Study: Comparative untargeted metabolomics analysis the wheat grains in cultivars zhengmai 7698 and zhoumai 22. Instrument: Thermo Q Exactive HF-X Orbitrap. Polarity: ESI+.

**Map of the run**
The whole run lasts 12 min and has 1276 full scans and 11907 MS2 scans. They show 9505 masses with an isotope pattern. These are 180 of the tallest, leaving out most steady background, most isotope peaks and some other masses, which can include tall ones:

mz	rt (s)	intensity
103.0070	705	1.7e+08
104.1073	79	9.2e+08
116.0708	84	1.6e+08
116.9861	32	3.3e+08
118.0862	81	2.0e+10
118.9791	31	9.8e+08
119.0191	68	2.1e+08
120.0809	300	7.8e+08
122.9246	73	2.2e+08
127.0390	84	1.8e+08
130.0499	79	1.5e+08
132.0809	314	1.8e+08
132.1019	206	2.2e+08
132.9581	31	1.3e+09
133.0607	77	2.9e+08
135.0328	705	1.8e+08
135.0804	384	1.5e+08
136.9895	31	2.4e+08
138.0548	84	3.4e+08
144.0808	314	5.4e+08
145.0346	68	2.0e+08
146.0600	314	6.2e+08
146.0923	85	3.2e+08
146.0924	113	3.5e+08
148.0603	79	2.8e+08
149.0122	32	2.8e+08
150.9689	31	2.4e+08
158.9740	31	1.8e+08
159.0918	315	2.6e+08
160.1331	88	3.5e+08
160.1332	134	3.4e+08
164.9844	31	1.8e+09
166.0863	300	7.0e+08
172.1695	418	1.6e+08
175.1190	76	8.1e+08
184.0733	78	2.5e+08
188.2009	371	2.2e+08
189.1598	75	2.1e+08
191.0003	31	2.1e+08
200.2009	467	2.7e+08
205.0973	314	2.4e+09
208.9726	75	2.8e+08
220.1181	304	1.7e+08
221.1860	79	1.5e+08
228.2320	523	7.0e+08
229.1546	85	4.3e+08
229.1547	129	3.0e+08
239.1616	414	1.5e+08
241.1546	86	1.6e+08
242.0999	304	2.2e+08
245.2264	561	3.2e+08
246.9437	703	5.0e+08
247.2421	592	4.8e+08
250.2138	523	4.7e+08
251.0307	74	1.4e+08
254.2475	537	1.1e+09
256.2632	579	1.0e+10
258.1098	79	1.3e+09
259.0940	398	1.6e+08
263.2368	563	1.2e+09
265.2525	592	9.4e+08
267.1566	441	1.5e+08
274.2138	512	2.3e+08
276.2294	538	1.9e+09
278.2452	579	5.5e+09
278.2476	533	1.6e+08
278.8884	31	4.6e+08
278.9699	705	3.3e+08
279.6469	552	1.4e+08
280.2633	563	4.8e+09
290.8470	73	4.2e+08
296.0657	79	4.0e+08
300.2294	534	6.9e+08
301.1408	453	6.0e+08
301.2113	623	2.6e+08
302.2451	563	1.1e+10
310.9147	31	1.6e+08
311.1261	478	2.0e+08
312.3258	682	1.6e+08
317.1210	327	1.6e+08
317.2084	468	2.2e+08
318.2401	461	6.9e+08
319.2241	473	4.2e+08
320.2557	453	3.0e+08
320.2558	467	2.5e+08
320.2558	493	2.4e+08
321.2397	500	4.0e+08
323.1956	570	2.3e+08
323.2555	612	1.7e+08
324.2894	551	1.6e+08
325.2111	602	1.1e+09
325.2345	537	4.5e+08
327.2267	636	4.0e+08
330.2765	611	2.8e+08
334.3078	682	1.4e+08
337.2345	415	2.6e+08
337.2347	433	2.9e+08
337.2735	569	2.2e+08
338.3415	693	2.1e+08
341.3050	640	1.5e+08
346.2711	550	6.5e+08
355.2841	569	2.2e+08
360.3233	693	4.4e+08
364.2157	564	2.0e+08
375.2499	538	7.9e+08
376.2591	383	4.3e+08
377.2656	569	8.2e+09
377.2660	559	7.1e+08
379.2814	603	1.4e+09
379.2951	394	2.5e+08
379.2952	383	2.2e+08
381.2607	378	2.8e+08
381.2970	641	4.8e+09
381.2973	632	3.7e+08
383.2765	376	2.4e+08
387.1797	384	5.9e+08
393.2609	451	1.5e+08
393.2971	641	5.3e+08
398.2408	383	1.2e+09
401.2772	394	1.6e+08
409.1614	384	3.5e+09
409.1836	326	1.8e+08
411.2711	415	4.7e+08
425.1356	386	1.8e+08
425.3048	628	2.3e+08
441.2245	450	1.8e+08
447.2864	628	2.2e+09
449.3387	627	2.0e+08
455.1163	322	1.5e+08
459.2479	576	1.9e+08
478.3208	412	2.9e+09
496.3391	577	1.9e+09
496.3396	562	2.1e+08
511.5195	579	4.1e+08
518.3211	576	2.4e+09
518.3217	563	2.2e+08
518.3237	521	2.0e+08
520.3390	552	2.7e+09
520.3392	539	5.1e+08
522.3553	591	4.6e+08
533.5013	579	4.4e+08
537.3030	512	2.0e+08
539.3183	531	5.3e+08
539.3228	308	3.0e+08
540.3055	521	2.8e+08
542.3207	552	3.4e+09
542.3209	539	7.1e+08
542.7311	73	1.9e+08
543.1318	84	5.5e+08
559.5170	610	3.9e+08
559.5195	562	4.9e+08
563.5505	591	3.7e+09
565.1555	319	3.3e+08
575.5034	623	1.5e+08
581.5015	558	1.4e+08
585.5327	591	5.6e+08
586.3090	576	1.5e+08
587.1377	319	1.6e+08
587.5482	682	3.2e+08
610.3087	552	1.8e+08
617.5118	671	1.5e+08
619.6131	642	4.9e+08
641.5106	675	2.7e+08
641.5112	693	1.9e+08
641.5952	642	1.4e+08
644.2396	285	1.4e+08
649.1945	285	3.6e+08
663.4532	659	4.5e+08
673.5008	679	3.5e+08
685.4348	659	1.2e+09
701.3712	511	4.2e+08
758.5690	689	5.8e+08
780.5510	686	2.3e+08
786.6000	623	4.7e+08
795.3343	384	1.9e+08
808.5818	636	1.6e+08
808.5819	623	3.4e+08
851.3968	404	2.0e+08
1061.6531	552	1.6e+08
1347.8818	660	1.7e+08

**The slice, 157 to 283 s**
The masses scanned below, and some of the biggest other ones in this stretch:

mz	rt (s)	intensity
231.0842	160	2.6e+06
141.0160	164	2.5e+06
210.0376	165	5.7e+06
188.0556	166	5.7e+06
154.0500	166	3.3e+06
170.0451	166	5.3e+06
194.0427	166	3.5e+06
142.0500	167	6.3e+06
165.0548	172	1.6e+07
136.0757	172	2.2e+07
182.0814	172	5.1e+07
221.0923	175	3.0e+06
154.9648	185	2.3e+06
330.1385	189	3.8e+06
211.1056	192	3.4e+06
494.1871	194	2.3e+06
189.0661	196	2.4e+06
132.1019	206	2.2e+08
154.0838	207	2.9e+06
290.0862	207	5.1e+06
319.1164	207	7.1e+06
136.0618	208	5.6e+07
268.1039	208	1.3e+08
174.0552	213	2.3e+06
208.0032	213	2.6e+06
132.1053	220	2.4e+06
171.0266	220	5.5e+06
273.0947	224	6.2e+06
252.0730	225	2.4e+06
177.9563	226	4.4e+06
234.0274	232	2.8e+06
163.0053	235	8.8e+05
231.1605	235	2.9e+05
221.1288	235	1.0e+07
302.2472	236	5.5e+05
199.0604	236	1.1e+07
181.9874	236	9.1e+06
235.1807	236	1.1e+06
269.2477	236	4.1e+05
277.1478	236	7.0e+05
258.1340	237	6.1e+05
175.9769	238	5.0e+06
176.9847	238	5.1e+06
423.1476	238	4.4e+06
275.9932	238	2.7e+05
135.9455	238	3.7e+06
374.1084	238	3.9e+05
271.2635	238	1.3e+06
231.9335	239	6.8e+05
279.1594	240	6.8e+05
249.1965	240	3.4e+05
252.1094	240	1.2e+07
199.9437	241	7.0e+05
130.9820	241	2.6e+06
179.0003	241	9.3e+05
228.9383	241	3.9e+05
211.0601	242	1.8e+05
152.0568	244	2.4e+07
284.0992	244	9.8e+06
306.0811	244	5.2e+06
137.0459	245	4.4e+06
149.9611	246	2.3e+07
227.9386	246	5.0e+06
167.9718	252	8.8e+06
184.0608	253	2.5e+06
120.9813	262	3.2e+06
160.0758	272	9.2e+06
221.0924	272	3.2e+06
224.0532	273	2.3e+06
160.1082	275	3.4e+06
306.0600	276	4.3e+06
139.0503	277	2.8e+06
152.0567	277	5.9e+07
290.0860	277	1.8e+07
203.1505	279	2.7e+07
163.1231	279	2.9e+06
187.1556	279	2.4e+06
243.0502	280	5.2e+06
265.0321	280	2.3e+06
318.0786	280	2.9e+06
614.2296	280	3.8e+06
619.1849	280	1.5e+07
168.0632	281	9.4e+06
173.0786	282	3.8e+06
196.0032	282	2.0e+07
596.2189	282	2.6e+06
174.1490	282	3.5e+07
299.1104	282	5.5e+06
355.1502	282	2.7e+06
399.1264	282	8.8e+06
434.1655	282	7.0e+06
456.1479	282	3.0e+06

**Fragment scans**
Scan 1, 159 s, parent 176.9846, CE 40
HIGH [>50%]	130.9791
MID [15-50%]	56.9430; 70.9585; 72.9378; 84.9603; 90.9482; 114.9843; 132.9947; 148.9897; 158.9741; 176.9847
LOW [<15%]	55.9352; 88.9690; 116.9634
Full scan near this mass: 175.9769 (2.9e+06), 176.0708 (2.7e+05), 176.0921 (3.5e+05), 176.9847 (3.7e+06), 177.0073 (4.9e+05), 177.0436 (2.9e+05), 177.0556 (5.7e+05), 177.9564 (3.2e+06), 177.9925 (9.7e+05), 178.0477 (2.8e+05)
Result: Reads as inorganic or metal-containing ion. Confidence 0.80.

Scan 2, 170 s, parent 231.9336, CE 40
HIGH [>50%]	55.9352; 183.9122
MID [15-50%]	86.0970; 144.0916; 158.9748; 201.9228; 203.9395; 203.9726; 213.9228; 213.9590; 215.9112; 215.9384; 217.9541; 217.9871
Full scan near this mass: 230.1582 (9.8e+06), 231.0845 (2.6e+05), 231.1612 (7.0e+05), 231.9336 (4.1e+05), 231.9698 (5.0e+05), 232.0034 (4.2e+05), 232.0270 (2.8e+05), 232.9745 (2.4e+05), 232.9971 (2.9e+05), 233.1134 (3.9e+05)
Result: Reads as inorganic or metal-containing ion. Confidence 0.80. The spectrum may be mixed.

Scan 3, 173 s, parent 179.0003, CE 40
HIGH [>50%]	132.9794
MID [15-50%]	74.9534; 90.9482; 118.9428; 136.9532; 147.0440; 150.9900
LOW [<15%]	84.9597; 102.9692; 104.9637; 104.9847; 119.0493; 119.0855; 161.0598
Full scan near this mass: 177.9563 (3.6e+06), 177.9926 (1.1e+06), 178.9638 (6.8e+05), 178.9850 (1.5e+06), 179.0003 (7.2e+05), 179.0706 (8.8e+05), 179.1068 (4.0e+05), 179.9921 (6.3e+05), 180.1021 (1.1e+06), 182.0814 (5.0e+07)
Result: Reads as inorganic or metal-containing ion. Confidence 0.80. The spectrum may be mixed.

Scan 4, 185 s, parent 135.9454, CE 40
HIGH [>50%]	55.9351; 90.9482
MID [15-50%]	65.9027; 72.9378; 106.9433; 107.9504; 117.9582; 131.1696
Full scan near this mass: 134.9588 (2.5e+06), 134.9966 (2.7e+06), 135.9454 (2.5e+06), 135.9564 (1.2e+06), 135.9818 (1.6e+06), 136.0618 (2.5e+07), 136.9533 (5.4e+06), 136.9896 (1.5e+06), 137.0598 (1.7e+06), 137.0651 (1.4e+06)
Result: Reads as inorganic or metal-containing ion. Confidence 0.80. The spectrum may be mixed.

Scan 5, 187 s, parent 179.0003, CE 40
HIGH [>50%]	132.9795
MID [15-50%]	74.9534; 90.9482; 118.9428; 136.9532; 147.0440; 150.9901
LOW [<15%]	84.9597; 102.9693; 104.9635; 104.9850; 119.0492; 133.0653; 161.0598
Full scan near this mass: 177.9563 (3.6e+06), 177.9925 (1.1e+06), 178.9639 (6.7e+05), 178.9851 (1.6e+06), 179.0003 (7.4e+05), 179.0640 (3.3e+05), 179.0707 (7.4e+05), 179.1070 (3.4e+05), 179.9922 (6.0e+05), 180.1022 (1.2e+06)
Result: Reads as inorganic or metal-containing ion. Confidence 0.80. The spectrum may be mixed.

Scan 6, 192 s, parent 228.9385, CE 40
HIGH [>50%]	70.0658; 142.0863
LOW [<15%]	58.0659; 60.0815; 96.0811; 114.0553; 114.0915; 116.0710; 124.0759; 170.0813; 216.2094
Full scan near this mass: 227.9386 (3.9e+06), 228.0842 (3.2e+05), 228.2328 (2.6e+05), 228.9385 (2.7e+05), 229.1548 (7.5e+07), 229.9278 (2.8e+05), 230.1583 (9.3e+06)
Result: No formula scored well. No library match. The spectrum may be mixed.

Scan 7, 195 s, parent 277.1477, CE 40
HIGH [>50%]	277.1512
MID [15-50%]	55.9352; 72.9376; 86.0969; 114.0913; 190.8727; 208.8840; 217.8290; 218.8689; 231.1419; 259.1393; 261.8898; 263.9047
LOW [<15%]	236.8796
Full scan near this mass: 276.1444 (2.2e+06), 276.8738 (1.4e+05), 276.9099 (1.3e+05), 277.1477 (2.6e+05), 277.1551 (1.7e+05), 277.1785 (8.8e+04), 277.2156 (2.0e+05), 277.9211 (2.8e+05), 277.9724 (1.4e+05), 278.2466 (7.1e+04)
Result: Best ion formula, uncertain: C12H22NO6+. What was isolated is the M+1 isotope of that ion. The spectrum may be mixed.

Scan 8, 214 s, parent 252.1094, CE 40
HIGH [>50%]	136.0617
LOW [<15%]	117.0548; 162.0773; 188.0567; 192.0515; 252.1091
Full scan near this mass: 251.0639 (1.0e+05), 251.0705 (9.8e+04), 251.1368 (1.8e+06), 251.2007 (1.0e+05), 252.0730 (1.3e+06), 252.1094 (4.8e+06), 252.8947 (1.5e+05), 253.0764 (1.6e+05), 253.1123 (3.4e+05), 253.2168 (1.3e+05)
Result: [M+H]+ of C10H13N5O3; best candidate, uncertain: Deoxyadenosine, Nc1ncnc2c1ncn2C1CC(O)C(CO)O1. Confidence 0.55.
Chance of each structure for C10H13N5O3 [M+H]+:
Deoxyadenosine, Nc1ncnc2c1ncn2C1CC(O)C(CO)O1 0.55
5'-deoxyadenosine, CC1OC(n2cnc3c(N)ncnc32)C(O)C1O 0.05
not listed 0.40
Fragment ions:
252.1091 C10H14N5O3+ (precursor)
192.0515 C7H6N5O2+
162.0773 C7H8N5+
136.0617 C5H6N5+

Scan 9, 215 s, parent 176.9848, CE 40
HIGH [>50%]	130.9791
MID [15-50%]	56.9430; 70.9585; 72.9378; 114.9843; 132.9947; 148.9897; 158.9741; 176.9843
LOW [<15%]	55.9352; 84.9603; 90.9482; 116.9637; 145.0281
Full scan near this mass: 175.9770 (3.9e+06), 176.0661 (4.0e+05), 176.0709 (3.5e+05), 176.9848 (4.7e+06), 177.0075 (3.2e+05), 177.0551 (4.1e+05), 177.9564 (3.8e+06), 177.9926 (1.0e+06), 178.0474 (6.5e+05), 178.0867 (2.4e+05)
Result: Reads as inorganic or metal-containing ion. Confidence 0.80.

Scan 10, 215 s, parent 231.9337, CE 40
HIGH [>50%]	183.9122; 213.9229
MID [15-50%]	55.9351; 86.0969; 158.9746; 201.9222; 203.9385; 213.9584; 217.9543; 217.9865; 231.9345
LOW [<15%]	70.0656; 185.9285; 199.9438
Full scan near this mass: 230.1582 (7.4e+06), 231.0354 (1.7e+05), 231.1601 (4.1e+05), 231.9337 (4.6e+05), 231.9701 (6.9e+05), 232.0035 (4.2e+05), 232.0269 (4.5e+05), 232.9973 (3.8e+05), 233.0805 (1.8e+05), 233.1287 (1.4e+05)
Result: Reads as inorganic or metal-containing ion. Confidence 0.80. The spectrum may be mixed.

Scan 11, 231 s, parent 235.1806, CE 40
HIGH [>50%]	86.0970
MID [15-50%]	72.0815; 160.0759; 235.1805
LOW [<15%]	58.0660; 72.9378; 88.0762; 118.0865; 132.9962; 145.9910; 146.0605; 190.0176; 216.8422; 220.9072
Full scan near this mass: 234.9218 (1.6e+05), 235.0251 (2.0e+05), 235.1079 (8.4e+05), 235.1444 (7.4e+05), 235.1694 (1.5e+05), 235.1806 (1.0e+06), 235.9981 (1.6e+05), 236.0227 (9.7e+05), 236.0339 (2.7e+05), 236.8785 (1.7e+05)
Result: Ion C14H23N2O+, likely [M+H]+ of C14H22N2O; structure open. Confidence 0.89. Class: Carboxylic acids and derivatives. The spectrum may be mixed.
Fragment ions:
235.1805 C14H23N2O+ (precursor)
88.0762 C4H10NO+
86.0970 C5H12N+
72.0815 C4H10N+
58.0660 C3H8N+

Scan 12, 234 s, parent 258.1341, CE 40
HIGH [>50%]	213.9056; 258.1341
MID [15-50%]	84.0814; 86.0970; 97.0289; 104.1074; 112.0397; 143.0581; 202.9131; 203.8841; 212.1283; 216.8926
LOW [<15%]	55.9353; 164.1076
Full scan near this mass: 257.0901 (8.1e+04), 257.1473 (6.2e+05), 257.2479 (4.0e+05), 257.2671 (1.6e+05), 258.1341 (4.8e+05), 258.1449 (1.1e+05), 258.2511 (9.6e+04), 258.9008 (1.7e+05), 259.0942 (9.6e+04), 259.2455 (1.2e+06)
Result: Best ion formula, uncertain: C12H20NO5+. Another ion of the same compound would help confirm this.

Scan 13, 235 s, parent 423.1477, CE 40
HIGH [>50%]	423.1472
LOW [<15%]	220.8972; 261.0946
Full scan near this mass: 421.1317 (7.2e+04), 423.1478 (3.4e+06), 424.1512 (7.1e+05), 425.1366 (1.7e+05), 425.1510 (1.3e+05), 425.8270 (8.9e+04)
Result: Best ion formula, uncertain: C15H28NaO12+. This scan alone may not settle the call. Confidence 0.77.
Chance of each structure for C15H28O12 [M+Na]+:
CC(O)COC1OC(CO)C(OC2OC(CO)C(O)C(O)C2O)C(O)C1O 0.18
COCC(O)C1OC(CO)C(OC2OC(CO)C(O)C(O)C2O)C(O)C1O 0.03
not listed 0.79
Fragment ions:
423.1472 C15H28NaO12+ (precursor)
261.0946 C9H18NaO7+

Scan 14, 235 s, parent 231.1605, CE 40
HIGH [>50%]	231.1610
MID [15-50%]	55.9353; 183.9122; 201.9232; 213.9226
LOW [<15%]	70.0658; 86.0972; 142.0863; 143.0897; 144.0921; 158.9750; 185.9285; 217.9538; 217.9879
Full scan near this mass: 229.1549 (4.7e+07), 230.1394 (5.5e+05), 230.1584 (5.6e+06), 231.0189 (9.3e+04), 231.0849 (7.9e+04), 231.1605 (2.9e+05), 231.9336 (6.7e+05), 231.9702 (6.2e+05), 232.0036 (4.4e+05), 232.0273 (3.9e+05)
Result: Small ions: 86.0972 C5H12N+, 70.0658 C4H8N+. No formula scored well. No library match. The spectrum may be mixed.

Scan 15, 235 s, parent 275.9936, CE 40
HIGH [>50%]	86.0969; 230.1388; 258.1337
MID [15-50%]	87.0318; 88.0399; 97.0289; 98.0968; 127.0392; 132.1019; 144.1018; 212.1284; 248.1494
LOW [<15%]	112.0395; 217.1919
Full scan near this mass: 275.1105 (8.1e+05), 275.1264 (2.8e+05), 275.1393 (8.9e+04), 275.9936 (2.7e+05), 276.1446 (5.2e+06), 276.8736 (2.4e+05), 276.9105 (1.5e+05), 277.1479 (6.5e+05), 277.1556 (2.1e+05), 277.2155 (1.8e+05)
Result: Small ions: 112.0395 C5H6NO2+, 97.0289 C5H5O2+. No formula scored well. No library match. The spectrum may be mixed.

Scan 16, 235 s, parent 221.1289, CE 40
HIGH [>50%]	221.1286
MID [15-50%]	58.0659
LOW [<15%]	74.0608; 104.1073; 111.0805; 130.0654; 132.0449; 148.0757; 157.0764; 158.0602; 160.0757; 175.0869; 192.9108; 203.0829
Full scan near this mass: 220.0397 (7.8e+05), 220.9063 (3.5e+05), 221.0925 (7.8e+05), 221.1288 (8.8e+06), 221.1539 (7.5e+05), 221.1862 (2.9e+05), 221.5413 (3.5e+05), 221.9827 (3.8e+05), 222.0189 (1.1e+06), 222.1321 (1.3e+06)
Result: Ion C12H17N2O2+, likely [M+H]+ of C12H16N2O2; structure open. Confidence 0.78.
Chance of each structure for C12H16N2O2 [M+H]+:
O=c1cccc2n1CC1CC2CN(CO)C1 0.46
C[N+]1([O-])CC2CC(C1)c1cccc(=O)n1C2 0.03
not listed 0.51
Fragment ions:
221.1286 C12H17N2O2+ (precursor)
175.0869 C10H11N2O+
160.0757 C10H10NO+
158.0602 C10H8NO+
157.0764 C10H9N2+
148.0757 C9H10NO+
132.0449 C8H6NO+
130.0654 C9H8N+
58.0659 C3H8N+

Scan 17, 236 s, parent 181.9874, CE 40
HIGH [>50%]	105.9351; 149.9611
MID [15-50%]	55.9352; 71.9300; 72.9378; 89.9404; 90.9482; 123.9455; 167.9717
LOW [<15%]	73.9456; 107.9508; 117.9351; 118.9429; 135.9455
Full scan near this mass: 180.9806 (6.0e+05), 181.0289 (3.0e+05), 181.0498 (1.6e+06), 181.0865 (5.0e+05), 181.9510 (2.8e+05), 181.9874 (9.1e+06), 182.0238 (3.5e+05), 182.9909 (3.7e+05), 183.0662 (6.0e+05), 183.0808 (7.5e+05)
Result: Reads as inorganic or metal-containing ion. Confidence 0.80.

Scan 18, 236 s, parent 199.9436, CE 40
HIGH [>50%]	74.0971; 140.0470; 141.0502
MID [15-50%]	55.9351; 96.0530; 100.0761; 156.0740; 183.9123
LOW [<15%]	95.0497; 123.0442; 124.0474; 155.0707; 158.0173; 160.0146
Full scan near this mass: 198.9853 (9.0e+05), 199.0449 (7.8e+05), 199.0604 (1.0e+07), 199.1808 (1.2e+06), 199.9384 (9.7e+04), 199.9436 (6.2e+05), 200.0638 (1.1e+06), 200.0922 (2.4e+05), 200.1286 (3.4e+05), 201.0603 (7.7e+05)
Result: No formula scored well. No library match. The spectrum may be mixed.

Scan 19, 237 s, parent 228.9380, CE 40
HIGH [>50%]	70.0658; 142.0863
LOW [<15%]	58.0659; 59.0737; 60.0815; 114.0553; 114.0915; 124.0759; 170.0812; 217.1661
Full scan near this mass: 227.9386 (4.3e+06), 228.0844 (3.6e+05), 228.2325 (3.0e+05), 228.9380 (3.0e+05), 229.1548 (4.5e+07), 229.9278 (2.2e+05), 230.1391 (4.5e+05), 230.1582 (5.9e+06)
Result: No formula scored well. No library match. The spectrum may be mixed.

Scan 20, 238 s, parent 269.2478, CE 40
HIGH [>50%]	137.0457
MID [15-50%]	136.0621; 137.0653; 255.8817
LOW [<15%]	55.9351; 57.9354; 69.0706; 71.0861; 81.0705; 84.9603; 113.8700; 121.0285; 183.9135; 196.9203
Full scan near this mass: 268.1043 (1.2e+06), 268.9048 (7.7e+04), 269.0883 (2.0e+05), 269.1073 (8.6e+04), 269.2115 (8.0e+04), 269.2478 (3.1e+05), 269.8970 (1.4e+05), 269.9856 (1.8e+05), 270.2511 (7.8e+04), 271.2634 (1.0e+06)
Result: Small ions: 81.0705 C6H9+, 71.0861 C5H11+, 69.0706 C5H9+. No formula scored well. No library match. The spectrum may be mixed.

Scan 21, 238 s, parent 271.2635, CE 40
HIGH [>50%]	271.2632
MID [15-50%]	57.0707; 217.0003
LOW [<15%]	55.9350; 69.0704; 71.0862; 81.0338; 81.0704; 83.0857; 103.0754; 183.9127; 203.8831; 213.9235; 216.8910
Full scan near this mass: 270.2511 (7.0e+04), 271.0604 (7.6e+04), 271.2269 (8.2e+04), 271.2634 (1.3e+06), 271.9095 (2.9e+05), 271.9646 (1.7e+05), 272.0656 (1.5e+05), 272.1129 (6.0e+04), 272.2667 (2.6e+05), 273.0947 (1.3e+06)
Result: Ion C17H35O2+, likely [M+H]+ of C17H34O2; structure open.

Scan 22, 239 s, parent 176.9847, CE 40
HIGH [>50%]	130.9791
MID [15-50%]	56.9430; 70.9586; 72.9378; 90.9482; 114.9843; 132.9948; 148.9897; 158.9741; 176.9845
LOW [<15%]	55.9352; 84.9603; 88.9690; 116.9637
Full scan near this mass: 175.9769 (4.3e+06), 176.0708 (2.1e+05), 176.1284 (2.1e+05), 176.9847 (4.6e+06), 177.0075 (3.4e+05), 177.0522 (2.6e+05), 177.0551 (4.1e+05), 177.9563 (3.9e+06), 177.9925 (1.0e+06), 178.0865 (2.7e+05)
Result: Reads as inorganic or metal-containing ion. Confidence 0.80.

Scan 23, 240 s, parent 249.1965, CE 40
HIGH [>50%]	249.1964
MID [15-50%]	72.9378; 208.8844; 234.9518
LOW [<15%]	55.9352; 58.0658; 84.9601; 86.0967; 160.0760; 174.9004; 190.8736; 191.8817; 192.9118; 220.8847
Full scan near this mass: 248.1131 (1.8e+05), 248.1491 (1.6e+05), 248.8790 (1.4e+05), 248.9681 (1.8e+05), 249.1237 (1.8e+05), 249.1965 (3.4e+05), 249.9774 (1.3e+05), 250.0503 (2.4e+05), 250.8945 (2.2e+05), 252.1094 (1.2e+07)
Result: Reads as inorganic or metal-containing ion. Confidence 0.80. The spectrum may be mixed.

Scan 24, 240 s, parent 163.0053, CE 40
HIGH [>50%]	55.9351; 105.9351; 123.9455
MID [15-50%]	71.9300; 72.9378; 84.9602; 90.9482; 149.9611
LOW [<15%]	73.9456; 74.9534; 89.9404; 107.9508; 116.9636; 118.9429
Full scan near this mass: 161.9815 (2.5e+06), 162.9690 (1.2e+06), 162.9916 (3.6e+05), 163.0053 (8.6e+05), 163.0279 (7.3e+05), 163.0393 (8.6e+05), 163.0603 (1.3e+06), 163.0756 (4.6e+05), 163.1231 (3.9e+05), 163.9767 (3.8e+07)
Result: Reads as inorganic or metal-containing ion. Confidence 0.80. The spectrum may be mixed.

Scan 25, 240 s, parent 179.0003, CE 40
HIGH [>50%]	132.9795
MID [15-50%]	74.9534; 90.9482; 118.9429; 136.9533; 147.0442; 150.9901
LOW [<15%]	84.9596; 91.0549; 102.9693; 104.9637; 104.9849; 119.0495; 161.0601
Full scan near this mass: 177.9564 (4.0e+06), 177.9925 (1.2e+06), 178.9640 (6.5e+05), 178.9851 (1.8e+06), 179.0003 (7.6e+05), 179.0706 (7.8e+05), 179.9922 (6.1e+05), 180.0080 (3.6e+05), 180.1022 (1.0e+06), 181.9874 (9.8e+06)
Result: Reads as inorganic or metal-containing ion. Confidence 0.80. The spectrum may be mixed.

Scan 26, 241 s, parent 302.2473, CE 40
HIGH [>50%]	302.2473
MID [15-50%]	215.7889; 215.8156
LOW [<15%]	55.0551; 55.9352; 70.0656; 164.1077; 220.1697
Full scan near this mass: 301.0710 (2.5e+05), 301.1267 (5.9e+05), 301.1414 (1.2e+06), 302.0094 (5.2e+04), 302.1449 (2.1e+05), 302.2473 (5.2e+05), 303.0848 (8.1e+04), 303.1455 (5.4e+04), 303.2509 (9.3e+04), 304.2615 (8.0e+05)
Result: Best ion formula, uncertain: C20H32NO+. This scan alone may not settle the call.

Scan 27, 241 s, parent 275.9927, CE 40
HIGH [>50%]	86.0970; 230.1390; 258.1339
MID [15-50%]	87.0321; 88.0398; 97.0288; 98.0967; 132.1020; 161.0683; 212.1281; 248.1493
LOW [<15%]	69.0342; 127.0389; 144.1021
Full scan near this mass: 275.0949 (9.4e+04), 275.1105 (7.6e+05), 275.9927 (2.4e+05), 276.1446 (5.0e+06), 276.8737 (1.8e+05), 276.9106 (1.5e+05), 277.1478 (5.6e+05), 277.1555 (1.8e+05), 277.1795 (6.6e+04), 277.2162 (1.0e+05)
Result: Small ions: 97.0288 C5H5O2+, 69.0342 C4H5O+. No formula scored well. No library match. The spectrum may be mixed.

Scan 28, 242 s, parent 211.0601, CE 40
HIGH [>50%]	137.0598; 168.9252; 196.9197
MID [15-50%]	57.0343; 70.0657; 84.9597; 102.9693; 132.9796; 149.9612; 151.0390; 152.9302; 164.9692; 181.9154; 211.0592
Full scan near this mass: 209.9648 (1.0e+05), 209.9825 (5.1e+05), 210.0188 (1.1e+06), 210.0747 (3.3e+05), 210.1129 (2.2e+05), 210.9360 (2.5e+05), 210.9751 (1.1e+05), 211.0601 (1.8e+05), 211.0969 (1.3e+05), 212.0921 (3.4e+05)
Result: Neutral losses: C2H2O3 to 137.0598. Small ions: 57.0343 C3H5O+. No formula scored well. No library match. The spectrum may be mixed.

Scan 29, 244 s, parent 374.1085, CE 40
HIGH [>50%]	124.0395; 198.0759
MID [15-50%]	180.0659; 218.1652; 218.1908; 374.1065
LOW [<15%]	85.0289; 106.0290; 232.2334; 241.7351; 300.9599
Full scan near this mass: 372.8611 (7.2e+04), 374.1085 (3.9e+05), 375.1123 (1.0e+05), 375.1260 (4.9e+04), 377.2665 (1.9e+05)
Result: Ion C15H20NO10+, likely [M+H]+ of C15H19NO10; structure open. Confidence 0.93. Class: Organooxygen compounds.
Chance of each structure for C15H19NO10 [M+H]+:
O=C(OCC(O)COC1OC(C(=O)O)C(O)C(O)C1O)c1cccnc1 (in silico) 0.15
O=C(OCC(CO)OC1OC(C(=O)O)C(O)C(O)C1O)c1cccnc1 (in silico) 0.06
not listed 0.79
Fragment ions:
374.1065 C15H20NO10+ (precursor)
198.0759 C9H12NO4+
180.0659 C9H10NO3+
124.0395 C6H6NO2+
106.0290 C6H4NO+
85.0289 C4H5O2+

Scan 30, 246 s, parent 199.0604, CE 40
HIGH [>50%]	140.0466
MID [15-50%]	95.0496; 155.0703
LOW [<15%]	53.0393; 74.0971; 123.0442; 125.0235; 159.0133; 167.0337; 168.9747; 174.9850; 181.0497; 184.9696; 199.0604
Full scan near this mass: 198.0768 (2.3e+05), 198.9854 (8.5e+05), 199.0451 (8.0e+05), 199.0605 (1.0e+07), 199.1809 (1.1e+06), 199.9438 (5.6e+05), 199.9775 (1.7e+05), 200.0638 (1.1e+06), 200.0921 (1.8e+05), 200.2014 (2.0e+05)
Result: Syringic acid, C9H10O5, [M+H]+, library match (level 2). SMILES COc1cc(C(=O)O)cc(OC)c1O. (Benzene and substituted derivatives).
Fragment ions:
199.0604 C9H11O5+ (precursor)
181.0497 C9H9O4+
167.0337 C8H7O4+
155.0703 C8H11O3+
140.0466 C7H8O3+•
125.0235 C6H5O3+
123.0442 C7H7O2+
95.0496 C6H7O+
53.0393 C4H5+

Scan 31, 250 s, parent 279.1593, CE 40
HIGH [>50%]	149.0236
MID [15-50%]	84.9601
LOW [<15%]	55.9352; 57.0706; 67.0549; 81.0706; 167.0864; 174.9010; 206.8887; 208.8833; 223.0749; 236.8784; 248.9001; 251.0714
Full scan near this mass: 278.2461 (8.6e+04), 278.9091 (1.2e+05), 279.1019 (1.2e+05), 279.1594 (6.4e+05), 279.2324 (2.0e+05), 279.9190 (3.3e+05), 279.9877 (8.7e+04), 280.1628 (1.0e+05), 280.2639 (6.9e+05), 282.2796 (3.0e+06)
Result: Composition C16H23O4+; not identified further. Confidence 1.00. Class: Benzene and substituted derivatives.
Fragment ions:
167.0864 C13H11+
149.0236 C8H5O3+
81.0706 C6H9+
67.0549 C5H7+
57.0706 C4H9+

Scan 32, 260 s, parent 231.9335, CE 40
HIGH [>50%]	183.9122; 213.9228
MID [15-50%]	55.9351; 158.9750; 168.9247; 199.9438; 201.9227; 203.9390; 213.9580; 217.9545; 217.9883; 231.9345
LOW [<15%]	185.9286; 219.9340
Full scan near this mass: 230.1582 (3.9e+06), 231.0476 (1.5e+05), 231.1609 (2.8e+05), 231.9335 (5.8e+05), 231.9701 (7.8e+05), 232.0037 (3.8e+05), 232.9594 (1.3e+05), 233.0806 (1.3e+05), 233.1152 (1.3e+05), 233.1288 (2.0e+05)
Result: Reads as inorganic or metal-containing ion. Confidence 0.80. The spectrum may be mixed.

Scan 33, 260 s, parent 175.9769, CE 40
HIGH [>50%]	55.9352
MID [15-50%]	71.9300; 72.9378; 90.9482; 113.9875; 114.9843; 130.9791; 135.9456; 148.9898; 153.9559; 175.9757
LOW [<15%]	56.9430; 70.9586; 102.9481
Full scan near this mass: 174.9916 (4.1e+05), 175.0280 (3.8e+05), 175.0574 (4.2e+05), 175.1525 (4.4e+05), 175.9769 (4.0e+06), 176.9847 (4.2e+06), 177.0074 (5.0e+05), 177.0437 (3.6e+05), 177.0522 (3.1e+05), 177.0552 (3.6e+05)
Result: Reads as inorganic or metal-containing ion. Confidence 0.80.

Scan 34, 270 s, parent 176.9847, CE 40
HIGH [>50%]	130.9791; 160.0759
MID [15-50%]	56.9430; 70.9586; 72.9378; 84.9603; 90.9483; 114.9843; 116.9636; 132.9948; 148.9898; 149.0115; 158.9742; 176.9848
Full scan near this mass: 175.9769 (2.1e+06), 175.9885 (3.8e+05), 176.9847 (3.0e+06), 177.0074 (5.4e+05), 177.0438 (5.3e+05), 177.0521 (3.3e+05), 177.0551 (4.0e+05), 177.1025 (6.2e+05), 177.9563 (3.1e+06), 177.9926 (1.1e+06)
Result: Reads as inorganic or metal-containing ion. Confidence 0.80. The spectrum may be mixed.

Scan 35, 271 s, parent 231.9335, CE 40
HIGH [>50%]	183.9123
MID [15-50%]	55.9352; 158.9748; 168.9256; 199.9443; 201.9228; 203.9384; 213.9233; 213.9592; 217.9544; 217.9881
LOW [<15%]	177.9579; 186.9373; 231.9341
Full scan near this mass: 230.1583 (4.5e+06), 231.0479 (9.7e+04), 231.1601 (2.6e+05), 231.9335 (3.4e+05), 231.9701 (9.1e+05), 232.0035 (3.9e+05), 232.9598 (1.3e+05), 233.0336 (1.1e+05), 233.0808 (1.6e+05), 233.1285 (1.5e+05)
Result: Reads as inorganic or metal-containing ion. Confidence 0.80. The spectrum may be mixed.

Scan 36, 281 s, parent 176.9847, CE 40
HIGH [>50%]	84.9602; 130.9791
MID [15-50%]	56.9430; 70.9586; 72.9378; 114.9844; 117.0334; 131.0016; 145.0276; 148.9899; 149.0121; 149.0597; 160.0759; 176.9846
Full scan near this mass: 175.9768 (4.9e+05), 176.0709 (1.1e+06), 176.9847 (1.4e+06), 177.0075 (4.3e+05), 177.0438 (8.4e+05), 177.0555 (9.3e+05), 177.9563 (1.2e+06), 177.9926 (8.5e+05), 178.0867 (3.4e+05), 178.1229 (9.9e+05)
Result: Neutral losses: CH2O2 to 130.9791. No formula scored well. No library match. The spectrum may be mixed.

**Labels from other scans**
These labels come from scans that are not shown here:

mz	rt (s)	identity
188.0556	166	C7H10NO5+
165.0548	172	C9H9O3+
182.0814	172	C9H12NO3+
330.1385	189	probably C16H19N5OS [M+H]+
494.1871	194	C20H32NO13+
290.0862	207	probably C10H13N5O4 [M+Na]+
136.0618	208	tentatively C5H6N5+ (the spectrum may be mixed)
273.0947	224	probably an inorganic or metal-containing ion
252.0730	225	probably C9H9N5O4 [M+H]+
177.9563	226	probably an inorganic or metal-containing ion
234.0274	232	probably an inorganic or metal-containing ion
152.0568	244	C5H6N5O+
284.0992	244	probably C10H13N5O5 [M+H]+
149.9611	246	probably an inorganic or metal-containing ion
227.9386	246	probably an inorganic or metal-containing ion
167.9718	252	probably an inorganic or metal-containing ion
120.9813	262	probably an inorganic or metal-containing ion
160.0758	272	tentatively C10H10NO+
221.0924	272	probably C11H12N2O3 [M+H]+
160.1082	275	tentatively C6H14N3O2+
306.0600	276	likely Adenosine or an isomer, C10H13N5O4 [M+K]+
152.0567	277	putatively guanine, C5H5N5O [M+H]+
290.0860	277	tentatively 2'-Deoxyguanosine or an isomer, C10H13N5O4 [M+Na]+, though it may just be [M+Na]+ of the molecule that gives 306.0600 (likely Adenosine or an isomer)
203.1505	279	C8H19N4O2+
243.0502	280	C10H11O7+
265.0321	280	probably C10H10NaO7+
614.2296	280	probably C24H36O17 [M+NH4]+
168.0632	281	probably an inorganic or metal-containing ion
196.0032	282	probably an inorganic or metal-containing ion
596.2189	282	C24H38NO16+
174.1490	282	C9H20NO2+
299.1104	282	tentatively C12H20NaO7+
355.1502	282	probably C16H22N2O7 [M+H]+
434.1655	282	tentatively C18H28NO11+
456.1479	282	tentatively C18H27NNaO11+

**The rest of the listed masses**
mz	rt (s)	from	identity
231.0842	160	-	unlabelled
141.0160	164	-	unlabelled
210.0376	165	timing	probably [M+Na]+ of the molecule that gives 188.0556 (C7H9NO5)
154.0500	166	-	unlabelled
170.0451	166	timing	probably [M+H-H2O]+ of the molecule that gives 188.0556 (C7H9NO5)
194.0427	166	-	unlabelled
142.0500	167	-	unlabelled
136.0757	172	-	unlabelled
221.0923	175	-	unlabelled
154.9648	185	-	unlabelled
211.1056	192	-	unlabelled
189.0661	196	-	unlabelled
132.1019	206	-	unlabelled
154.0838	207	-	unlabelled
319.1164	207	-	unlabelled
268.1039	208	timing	probably [M+H]+ of the molecule that gives 290.0862 (C10H13N5O4)
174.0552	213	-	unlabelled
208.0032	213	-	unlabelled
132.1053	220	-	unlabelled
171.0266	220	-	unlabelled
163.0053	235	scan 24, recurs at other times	probably an inorganic or metal-containing ion (perhaps background, or a peak's tail)
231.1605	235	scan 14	unlabelled
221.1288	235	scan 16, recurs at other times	probably C12H16N2O2 [M+H]+ (perhaps background, or a peak's tail)
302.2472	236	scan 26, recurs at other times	tentatively C20H32NO+ (perhaps background, or a peak's tail)
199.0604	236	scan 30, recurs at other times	putatively Syringic acid, C9H10O5 [M+H]+ (perhaps background, or a peak's tail)
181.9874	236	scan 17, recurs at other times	probably an inorganic or metal-containing ion (perhaps background, or a peak's tail)
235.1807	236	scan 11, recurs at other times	probably C14H22N2O [M+H]+ (the spectrum may be mixed) (perhaps background, or a peak's tail)
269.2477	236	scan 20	unlabelled
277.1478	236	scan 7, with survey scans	probably an isotope peak of 276.1445
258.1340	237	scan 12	tentatively C12H20NO5+
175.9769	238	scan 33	probably an inorganic or metal-containing ion
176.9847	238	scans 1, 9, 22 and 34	probably an inorganic or metal-containing ion
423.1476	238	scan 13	tentatively C15H28NaO12+
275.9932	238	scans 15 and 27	unlabelled
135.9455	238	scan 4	probably an inorganic or metal-containing ion
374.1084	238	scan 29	probably C15H19NO10 [M+H]+
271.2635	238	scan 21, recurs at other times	probably C17H34O2 [M+H]+ (perhaps background, or a peak's tail)
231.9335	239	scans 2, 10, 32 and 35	probably an inorganic or metal-containing ion
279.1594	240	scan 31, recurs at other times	C16H23O4+ (perhaps background, or a peak's tail)
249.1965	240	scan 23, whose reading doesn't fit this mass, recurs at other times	unlabelled (perhaps background, or a peak's tail)
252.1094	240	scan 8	tentatively Deoxyadenosine, C10H13N5O3 [M+H]+
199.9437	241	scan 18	unlabelled
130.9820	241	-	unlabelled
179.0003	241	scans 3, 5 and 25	probably an inorganic or metal-containing ion
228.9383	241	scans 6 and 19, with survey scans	probably an isotope peak of 227.9386
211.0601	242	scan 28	unlabelled
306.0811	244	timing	probably [M+Na]+ of the molecule that gives 284.0992 (C10H13N5O5)
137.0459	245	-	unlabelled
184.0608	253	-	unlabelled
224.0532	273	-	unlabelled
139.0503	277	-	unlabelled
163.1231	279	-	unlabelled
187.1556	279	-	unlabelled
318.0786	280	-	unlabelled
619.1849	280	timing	probably [M+Na]+ of the molecule that gives 614.2296 (C24H36O17)
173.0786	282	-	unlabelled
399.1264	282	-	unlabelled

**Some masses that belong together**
- At 166 s, 3 masses probably come from one molecule, C7H9NO5: 188.0556 [M+H]+, 210.0376 [M+Na]+ and 170.0451 [M+H-H2O]+.
- At 207 s, 2 masses probably come from one molecule, C10H13N5O4: 290.0862 [M+Na]+ and 268.1039 [M+H]+.
- At 244 s, 2 masses probably come from one molecule, C10H13N5O5: 284.0992 [M+H]+ and 306.0811 [M+Na]+.
- At 280 s, 2 masses probably come from one molecule, C24H36O17: 614.2296 [M+NH4]+ and 619.1849 [M+Na]+.